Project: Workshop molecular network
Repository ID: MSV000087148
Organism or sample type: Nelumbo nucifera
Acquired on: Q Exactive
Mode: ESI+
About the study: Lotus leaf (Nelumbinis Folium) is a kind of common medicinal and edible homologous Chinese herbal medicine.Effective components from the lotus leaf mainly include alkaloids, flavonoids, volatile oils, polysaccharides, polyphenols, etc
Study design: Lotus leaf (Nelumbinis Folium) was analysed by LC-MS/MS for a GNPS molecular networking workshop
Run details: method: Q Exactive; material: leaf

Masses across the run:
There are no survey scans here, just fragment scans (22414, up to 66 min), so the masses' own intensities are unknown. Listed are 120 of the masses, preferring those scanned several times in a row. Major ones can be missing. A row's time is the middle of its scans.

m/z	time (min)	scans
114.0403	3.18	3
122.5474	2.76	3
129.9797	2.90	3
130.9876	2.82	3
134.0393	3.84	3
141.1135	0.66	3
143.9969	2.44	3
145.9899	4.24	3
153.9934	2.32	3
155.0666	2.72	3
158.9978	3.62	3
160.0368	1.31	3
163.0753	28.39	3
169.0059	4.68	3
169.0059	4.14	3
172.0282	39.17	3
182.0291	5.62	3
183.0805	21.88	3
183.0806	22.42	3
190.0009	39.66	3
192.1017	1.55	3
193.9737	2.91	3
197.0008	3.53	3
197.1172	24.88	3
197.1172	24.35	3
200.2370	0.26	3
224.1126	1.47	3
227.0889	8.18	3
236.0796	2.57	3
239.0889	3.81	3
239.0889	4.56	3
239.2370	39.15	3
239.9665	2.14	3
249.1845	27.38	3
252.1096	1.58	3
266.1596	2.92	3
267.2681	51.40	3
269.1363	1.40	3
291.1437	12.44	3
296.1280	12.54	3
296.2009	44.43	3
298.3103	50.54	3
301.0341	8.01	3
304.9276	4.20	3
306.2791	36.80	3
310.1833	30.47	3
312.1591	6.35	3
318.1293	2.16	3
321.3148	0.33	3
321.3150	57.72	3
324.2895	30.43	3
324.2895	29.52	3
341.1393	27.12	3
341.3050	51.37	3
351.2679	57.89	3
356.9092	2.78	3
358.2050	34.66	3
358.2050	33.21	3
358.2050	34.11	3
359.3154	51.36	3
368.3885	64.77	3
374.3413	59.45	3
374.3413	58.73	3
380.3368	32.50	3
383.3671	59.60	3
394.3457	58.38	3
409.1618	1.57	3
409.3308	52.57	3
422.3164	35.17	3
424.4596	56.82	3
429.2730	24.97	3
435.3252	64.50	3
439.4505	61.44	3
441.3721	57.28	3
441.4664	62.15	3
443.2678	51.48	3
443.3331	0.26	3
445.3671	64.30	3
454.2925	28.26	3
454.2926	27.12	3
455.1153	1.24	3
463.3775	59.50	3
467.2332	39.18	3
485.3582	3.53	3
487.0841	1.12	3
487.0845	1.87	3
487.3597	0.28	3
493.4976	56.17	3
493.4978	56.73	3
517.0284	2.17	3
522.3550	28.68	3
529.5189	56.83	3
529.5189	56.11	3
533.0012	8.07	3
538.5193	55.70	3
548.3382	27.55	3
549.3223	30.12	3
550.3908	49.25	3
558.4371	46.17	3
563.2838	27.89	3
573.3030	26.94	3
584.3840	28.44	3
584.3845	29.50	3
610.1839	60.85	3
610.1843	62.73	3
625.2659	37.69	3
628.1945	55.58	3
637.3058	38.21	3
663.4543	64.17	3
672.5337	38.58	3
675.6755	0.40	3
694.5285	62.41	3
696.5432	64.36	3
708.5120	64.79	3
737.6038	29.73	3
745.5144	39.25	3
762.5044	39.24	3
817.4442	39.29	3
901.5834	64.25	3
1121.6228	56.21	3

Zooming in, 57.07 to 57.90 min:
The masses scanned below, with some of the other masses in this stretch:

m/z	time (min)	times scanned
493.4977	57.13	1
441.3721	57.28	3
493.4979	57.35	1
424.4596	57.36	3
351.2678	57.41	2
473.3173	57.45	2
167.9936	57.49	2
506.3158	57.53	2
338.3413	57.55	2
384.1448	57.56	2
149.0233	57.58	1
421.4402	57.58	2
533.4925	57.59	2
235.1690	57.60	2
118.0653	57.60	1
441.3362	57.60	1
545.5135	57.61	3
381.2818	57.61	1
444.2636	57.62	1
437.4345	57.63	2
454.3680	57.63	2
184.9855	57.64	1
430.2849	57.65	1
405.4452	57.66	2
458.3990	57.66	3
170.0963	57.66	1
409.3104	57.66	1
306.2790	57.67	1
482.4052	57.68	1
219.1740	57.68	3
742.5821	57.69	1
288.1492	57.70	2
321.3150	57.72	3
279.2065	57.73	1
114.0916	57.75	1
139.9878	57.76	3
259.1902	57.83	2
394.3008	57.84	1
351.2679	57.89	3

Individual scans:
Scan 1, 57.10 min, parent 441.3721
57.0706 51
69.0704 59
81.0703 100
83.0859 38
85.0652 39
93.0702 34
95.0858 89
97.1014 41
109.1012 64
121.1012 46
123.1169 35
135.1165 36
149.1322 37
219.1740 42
Composition C30H49O2+; not identified further. This ion alone may not settle the call. Estimated probability 0.96.

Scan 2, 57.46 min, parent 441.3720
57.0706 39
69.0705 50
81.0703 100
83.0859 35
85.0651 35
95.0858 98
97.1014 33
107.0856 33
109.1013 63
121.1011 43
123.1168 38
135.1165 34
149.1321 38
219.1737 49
Composition C30H49O2+; not identified further. Estimated probability 0.99.

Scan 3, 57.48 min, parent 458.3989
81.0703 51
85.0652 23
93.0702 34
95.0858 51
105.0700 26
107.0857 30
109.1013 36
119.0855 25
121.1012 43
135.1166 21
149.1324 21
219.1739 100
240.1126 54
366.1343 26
Ion C30H52NO2+, likely [M+NH4]+ of C30H48O2; structure open. Estimated probability 0.97.

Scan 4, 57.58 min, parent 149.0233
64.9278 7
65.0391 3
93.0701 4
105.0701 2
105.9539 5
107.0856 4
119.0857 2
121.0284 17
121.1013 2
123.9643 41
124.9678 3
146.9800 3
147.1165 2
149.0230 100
Tentative composition C8H5O3+. Possibly formed in the source.

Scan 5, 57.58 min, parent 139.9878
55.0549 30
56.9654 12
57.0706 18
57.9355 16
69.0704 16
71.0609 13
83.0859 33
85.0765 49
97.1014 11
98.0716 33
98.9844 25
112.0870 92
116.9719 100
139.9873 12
Likely inorganic or metal-containing ion. This scan alone may not settle the call. Estimated probability 0.78.

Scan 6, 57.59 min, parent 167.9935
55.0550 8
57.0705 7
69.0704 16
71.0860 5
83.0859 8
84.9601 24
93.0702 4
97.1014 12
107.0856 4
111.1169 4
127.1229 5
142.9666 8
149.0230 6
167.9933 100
Tentative composition C7H6NS2+. The call may need more than this one scan.

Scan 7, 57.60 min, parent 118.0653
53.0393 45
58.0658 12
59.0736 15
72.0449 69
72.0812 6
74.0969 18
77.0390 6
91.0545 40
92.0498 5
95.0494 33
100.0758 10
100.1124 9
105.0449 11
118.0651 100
Composition C8H8N+; not identified further.

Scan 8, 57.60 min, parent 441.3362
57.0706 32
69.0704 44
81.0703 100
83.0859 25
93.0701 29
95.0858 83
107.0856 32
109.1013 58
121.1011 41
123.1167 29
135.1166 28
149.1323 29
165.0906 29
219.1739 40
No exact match. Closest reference: enoxolone, CC1(C(=O)O)CCC2(C)CCC3(C)C(=CC(=O)C4C5(C)CCC(O)C(C)(C)C5CCC43C)C2C1 ([M+H-H2O]+ 453.3363), shifted by -12.0000 (-C). (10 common, 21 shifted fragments) Ion formula C29H45O3+. The scaffold is a hypothesis.

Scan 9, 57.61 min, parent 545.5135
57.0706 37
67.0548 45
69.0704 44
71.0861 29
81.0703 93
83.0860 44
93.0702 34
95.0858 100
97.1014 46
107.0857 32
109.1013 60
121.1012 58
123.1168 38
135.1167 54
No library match. Tentative formulas, best first: C33H69O5+ 0.75. Top candidate: [M+H]+ of C33H68O5. Low-mass fragments fit 135.1167 C10H15+, 121.1012 C9H13+, 109.1013 C8H13+, 95.0858 C7H11+, 81.0703 C6H9+.

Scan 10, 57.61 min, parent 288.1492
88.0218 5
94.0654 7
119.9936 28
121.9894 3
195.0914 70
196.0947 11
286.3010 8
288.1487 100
Tentatively Triphenylguanidine, c1ccc(N=C(Nc2ccccc2)Nc2ccccc2)cc1 or a related isomer (C19H17N3, [M+H]+). Estimated probability 0.57. Likely class: Benzene and substituted derivatives.
Ranked candidates for C19H17N3 [M+H]+:
- Triphenylguanidine, c1ccc(N=C(Nc2ccccc2)Nc2ccccc2)cc1 0.47
- C.I. Basic Red 9, N=C1C=CC(=C(c2ccc(N)cc2)c2ccc(N)cc2)C=C1 0.03
- not listed 0.50

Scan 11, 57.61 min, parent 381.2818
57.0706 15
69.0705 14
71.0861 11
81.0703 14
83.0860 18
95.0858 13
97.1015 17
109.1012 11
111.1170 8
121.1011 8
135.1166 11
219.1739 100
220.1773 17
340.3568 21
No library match. No formula scored well. Low-mass fragments fit 135.1166 C10H15+, 97.1015 C7H13+, 95.0858 C7H11+, 83.0860 C6H11+, 81.0703 C6H9+.

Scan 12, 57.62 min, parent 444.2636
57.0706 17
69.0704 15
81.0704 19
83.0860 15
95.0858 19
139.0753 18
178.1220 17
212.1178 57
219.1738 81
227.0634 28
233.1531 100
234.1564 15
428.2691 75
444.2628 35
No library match. No formula scored well. Low-mass fragments fit 95.0858 C7H11+, 83.0860 C6H11+, 81.0704 C6H9+, 69.0704 C5H9+.

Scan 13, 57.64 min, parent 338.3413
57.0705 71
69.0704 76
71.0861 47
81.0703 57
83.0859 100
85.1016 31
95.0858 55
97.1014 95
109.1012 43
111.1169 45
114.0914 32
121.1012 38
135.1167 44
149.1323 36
Probably FA 22:1 amide, C22H43NO, as [M+H]+. Estimated probability 0.85.

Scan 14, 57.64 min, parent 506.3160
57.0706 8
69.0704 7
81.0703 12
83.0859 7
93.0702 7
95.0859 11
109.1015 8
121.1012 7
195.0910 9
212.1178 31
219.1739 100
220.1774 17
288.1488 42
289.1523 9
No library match. No formula scored well. Low-mass fragments fit 121.1012 C9H13+, 109.1015 C8H13+, 95.0859 C7H11+, 81.0703 C6H9+, 69.0704 C5H9+.

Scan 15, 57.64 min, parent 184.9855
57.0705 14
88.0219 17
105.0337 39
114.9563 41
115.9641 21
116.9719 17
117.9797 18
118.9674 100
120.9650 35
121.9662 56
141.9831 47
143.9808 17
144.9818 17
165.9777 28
Likely inorganic or metal-containing ion. Estimated probability 0.80.

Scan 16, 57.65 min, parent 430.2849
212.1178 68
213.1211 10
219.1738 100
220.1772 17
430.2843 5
Tentative composition C28H36N3O+. Estimated probability 0.63.
Ranked candidates for C28H35N3O [M+H]+:
- CC(C)(C)c1cc(CNC(=Nc2ccccc2)Nc2ccccc2)cc(C(C)(C)C)c1O (in silico) 0.13
- not listed 0.87

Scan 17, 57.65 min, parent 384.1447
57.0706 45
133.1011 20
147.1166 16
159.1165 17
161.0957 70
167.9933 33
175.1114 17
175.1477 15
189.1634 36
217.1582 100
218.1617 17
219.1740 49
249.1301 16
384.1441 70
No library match. No formula scored well. Low-mass fragments fit 159.1165 C12H15+, 147.1166 C11H15+, 133.1011 C10H13+.

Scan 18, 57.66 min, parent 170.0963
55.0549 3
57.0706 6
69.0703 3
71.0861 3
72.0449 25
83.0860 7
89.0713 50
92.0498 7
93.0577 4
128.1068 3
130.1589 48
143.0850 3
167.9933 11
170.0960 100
Composition C12H12N+; not identified further. Much of the strong signal is not assigned to this ion.

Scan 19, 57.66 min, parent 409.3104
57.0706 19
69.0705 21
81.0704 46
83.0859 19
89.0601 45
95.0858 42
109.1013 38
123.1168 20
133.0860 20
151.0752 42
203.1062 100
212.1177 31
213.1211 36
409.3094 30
Tentative composition C28H41O2+. The call may need more than this one scan. Estimated probability 0.58.

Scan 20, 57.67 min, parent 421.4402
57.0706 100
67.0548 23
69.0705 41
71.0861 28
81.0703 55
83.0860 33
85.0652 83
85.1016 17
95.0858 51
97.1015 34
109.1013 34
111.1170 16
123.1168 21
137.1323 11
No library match. No formula scored well. Low-mass fragments fit 109.1013 C8H13+, 97.1015 C7H13+, 95.0858 C7H11+, 85.0652 C5H9O+, 81.0703 C6H9+.

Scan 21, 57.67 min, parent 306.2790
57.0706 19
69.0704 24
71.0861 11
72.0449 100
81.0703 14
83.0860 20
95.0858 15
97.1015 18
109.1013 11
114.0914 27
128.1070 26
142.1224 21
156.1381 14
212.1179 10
Tentative composition C20H36NO+. Estimated probability 0.77.

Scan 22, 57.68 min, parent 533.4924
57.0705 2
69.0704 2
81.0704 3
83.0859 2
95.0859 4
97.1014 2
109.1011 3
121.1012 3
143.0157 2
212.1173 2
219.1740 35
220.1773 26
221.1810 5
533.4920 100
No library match. No formula scored well. Low-mass fragments fit 121.1012 C9H13+, 109.1011 C8H13+, 95.0859 C7H11+, 81.0704 C6H9+, 69.0704 C5H9+.

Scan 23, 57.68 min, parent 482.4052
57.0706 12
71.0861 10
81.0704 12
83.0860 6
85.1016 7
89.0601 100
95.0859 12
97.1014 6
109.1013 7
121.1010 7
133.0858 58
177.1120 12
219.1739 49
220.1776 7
Ion C25H56NO7+, likely [M+NH4]+ of C25H52O7; structure open. Estimated probability 0.85. Likely class: Organooxygen compounds. This scan alone may not settle the call.
Ranked candidates for C25H52O7 [M+NH4]+:
- CCCCCCCCCCCCCOCCOCCOCCOCCOCCOCCO 0.17
- CCCCCCCCCCCC(C)OCCOCCOCCOCCOCCOCCO (in silico) 0.10
- CC(C)CCCCCCCCCCOCCOCCOCCOCCOCCOCCO 0.03
- not listed 0.70

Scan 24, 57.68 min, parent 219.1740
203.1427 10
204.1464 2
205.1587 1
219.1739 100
Ion C15H23O+, likely [M+H]+ of C15H22O; structure open. Estimated probability 0.79.

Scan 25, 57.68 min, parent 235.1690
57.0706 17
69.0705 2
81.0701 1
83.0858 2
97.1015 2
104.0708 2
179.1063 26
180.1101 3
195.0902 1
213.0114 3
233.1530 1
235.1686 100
Tentatively 3,5-Ditert-butyl-4-hydroxybenzaldehyde, CC(C)(C)c1cc(C=O)cc(C(C)(C)C)c1O or a related isomer (C15H22O2, [M+H]+). Estimated probability 0.56.
Ranked candidates for C15H22O2 [M+H]+:
- 3,5-Ditert-butyl-4-hydroxybenzaldehyde, CC(C)(C)c1cc(C=O)cc(C(C)(C)C)c1O 0.42
- 3,5-Di-tert-butylsalicylaldehyde, CC(C)(C)c1cc(C=O)c(O)c(C(C)(C)C)c1 0.06
- not listed 0.52

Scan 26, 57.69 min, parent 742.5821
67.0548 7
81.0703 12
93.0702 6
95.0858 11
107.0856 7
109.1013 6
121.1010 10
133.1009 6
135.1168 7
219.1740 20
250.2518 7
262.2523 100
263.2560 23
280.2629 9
Probably HexCer 36:2;O3, C42H79NO9, as [M+H]+. Estimated probability 0.90.

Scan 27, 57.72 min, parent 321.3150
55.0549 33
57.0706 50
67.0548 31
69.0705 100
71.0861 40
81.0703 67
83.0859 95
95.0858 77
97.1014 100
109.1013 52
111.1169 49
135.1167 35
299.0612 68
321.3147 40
Ion C22H41O+, likely [M+H-H2O]+ of C22H42O2; structure open. Estimated probability 0.84. Likely class: Fatty Acyls.

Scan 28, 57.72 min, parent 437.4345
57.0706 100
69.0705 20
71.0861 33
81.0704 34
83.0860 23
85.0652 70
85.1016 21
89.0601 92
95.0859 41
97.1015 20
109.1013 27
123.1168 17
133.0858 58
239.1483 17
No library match. No formula scored well. Low-mass fragments fit 133.0858 C6H13O3+, 95.0859 C7H11+, 89.0601 C4H9O2+, 85.0652 C5H9O+, 81.0704 C6H9+. Possible markers: 133.0858 (polyethylene glycol unit), 89.0601 (polyethylene glycol unit).

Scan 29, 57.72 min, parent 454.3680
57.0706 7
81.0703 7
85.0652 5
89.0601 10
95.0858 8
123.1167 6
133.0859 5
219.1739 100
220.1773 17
Tentative composition C30H48NO2+. Estimated probability 0.51.

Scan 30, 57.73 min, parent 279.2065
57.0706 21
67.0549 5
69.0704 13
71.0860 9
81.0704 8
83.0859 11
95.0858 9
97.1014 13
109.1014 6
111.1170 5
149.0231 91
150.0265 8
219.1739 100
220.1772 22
Tentative composition C16H27N2O2+. Estimated probability 0.68.
Ranked candidates for C16H26N2O2 [M+H]+:
- (3,5-ditert-butyl-4-hydroxyphenyl)methylurea, CC(C)(C)c1cc(CNC(N)=O)cc(C(C)(C)C)c1O 0.13
- CN(Cc1cc(C(C)(C)C)c(O)c(C(C)(C)C)c1)N=O (in silico) 0.09
- not listed 0.78

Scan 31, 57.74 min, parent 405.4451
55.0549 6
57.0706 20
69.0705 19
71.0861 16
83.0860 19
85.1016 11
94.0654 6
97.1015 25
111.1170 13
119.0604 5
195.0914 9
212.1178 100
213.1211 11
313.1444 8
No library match. No formula scored well. Low-mass fragments fit 111.1170 C8H15+, 97.1015 C7H13+, 85.1016 C6H13+, 83.0860 C6H11+, 71.0861 C5H11+.

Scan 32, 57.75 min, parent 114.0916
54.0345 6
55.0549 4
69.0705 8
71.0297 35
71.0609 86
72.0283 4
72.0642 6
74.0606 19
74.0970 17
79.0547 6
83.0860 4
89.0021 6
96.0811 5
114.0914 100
Ion C6H12NO+, likely [M+H]+ of C6H11NO; structure open.

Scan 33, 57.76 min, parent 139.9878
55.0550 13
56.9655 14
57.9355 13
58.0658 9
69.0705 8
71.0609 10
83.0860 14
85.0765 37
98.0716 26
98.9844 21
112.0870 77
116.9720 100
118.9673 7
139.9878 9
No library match. No formula scored well.

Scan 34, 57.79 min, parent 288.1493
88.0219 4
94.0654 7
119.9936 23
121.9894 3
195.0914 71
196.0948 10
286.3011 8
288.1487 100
Tentatively Triphenylguanidine, c1ccc(N=C(Nc2ccccc2)Nc2ccccc2)cc1 or a related isomer (C19H17N3, [M+H]+). Estimated probability 0.57. Likely class: Benzene and substituted derivatives.
Ranked candidates for C19H17N3 [M+H]+:
- Triphenylguanidine, c1ccc(N=C(Nc2ccccc2)Nc2ccccc2)cc1 0.47
- C.I. Basic Red 9, N=C1C=CC(=C(c2ccc(N)cc2)c2ccc(N)cc2)C=C1 0.03
- not listed 0.50

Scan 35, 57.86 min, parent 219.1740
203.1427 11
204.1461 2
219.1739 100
Composition C15H23O+; not identified further. This scan alone may not settle the call. Estimated probability 0.97.
Ranked candidates for C15H22O [M+H]+:
- 2,2,3,4,5,6,7-heptamethyl-4H-1-benzofuran, CC1=C2OC(C)(C)C(C)=C2C(C)C(C)=C1C 0.09
- CC(C)C1=CC(C)(C)CC2C1=CC(=O)C2C (in silico) 0.07
- 3,4,4a,8,8-pentamethyl-6,7-dihydro-5H-naphthalen-2-one, CC1=C(C)C2(C)CCCC(C)(C)C2=CC1=O 0.06
- not listed 0.78

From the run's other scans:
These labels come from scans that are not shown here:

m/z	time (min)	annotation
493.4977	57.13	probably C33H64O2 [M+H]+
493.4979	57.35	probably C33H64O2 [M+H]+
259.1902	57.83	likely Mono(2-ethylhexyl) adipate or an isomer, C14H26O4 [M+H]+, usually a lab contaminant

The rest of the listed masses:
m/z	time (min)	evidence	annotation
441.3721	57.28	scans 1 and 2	probably C30H49O2+
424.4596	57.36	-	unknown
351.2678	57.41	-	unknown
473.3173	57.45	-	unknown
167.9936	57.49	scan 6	tentatively C7H6NS2+
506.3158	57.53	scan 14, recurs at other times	unknown (perhaps background, or a peak's tail)
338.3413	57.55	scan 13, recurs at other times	likely FA 22:1 amide, C22H43NO [M+H]+, usually a lab contaminant (perhaps background, or a peak's tail)
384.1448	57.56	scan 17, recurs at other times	unknown (perhaps background, or a peak's tail)
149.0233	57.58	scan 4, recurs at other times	tentatively C8H5O3+ (perhaps background, or a peak's tail)
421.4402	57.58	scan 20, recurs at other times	unknown (perhaps background, or a peak's tail)
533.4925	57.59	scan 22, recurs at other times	unknown (perhaps background, or a peak's tail)
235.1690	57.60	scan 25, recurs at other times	tentatively 3,5-Ditert-butyl-4-hydroxybenzaldehyde or an isomer, C15H22O2 [M+H]+, usually a lab contaminant (perhaps background, or a peak's tail)
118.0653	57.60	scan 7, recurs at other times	probably C8H8N+ (perhaps background, or a peak's tail)
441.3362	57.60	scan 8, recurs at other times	C29H45O3+ (perhaps background, or a peak's tail)
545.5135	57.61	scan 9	unknown
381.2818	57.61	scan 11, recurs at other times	unknown (perhaps background, or a peak's tail)
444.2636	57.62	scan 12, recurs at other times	unknown (perhaps background, or a peak's tail)
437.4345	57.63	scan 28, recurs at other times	unknown (perhaps background, or a peak's tail)
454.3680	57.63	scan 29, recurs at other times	tentatively C30H48NO2+ (perhaps background, or a peak's tail)
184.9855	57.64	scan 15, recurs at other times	probably an inorganic or metal-containing ion (perhaps background, or a peak's tail)
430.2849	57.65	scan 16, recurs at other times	tentatively C28H36N3O+ (perhaps background, or a peak's tail)
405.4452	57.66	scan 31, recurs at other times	unknown (perhaps background, or a peak's tail)
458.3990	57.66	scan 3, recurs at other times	probably C30H48O2 [M+NH4]+ (perhaps background, or a peak's tail)
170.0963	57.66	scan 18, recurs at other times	probably C12H12N+ (the spectrum may be mixed) (perhaps background, or a peak's tail)
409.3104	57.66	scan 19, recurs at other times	tentatively C28H41O2+ (perhaps background, or a peak's tail)
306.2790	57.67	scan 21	tentatively C20H36NO+
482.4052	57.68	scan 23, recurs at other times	probably C25H52O7 [M+NH4]+ (perhaps background, or a peak's tail)
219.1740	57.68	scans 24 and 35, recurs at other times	probably C15H22O [M+H]+ (perhaps background, or a peak's tail)
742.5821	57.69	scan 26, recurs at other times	likely HexCer 36:2;O3, C42H79NO9 [M+H]+ (perhaps background, or a peak's tail)
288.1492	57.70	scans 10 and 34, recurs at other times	tentatively Triphenylguanidine or an isomer, C19H17N3 [M+H]+, usually a lab contaminant (perhaps background, or a peak's tail)
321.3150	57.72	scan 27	probably C22H42O2 [M+H-H2O]+
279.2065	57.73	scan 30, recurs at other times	tentatively C16H27N2O2+ (perhaps background, or a peak's tail)
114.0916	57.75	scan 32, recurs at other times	probably C6H11NO [M+H]+ (perhaps background, or a peak's tail)
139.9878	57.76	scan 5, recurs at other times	probably an inorganic or metal-containing ion (perhaps background, or a peak's tail)
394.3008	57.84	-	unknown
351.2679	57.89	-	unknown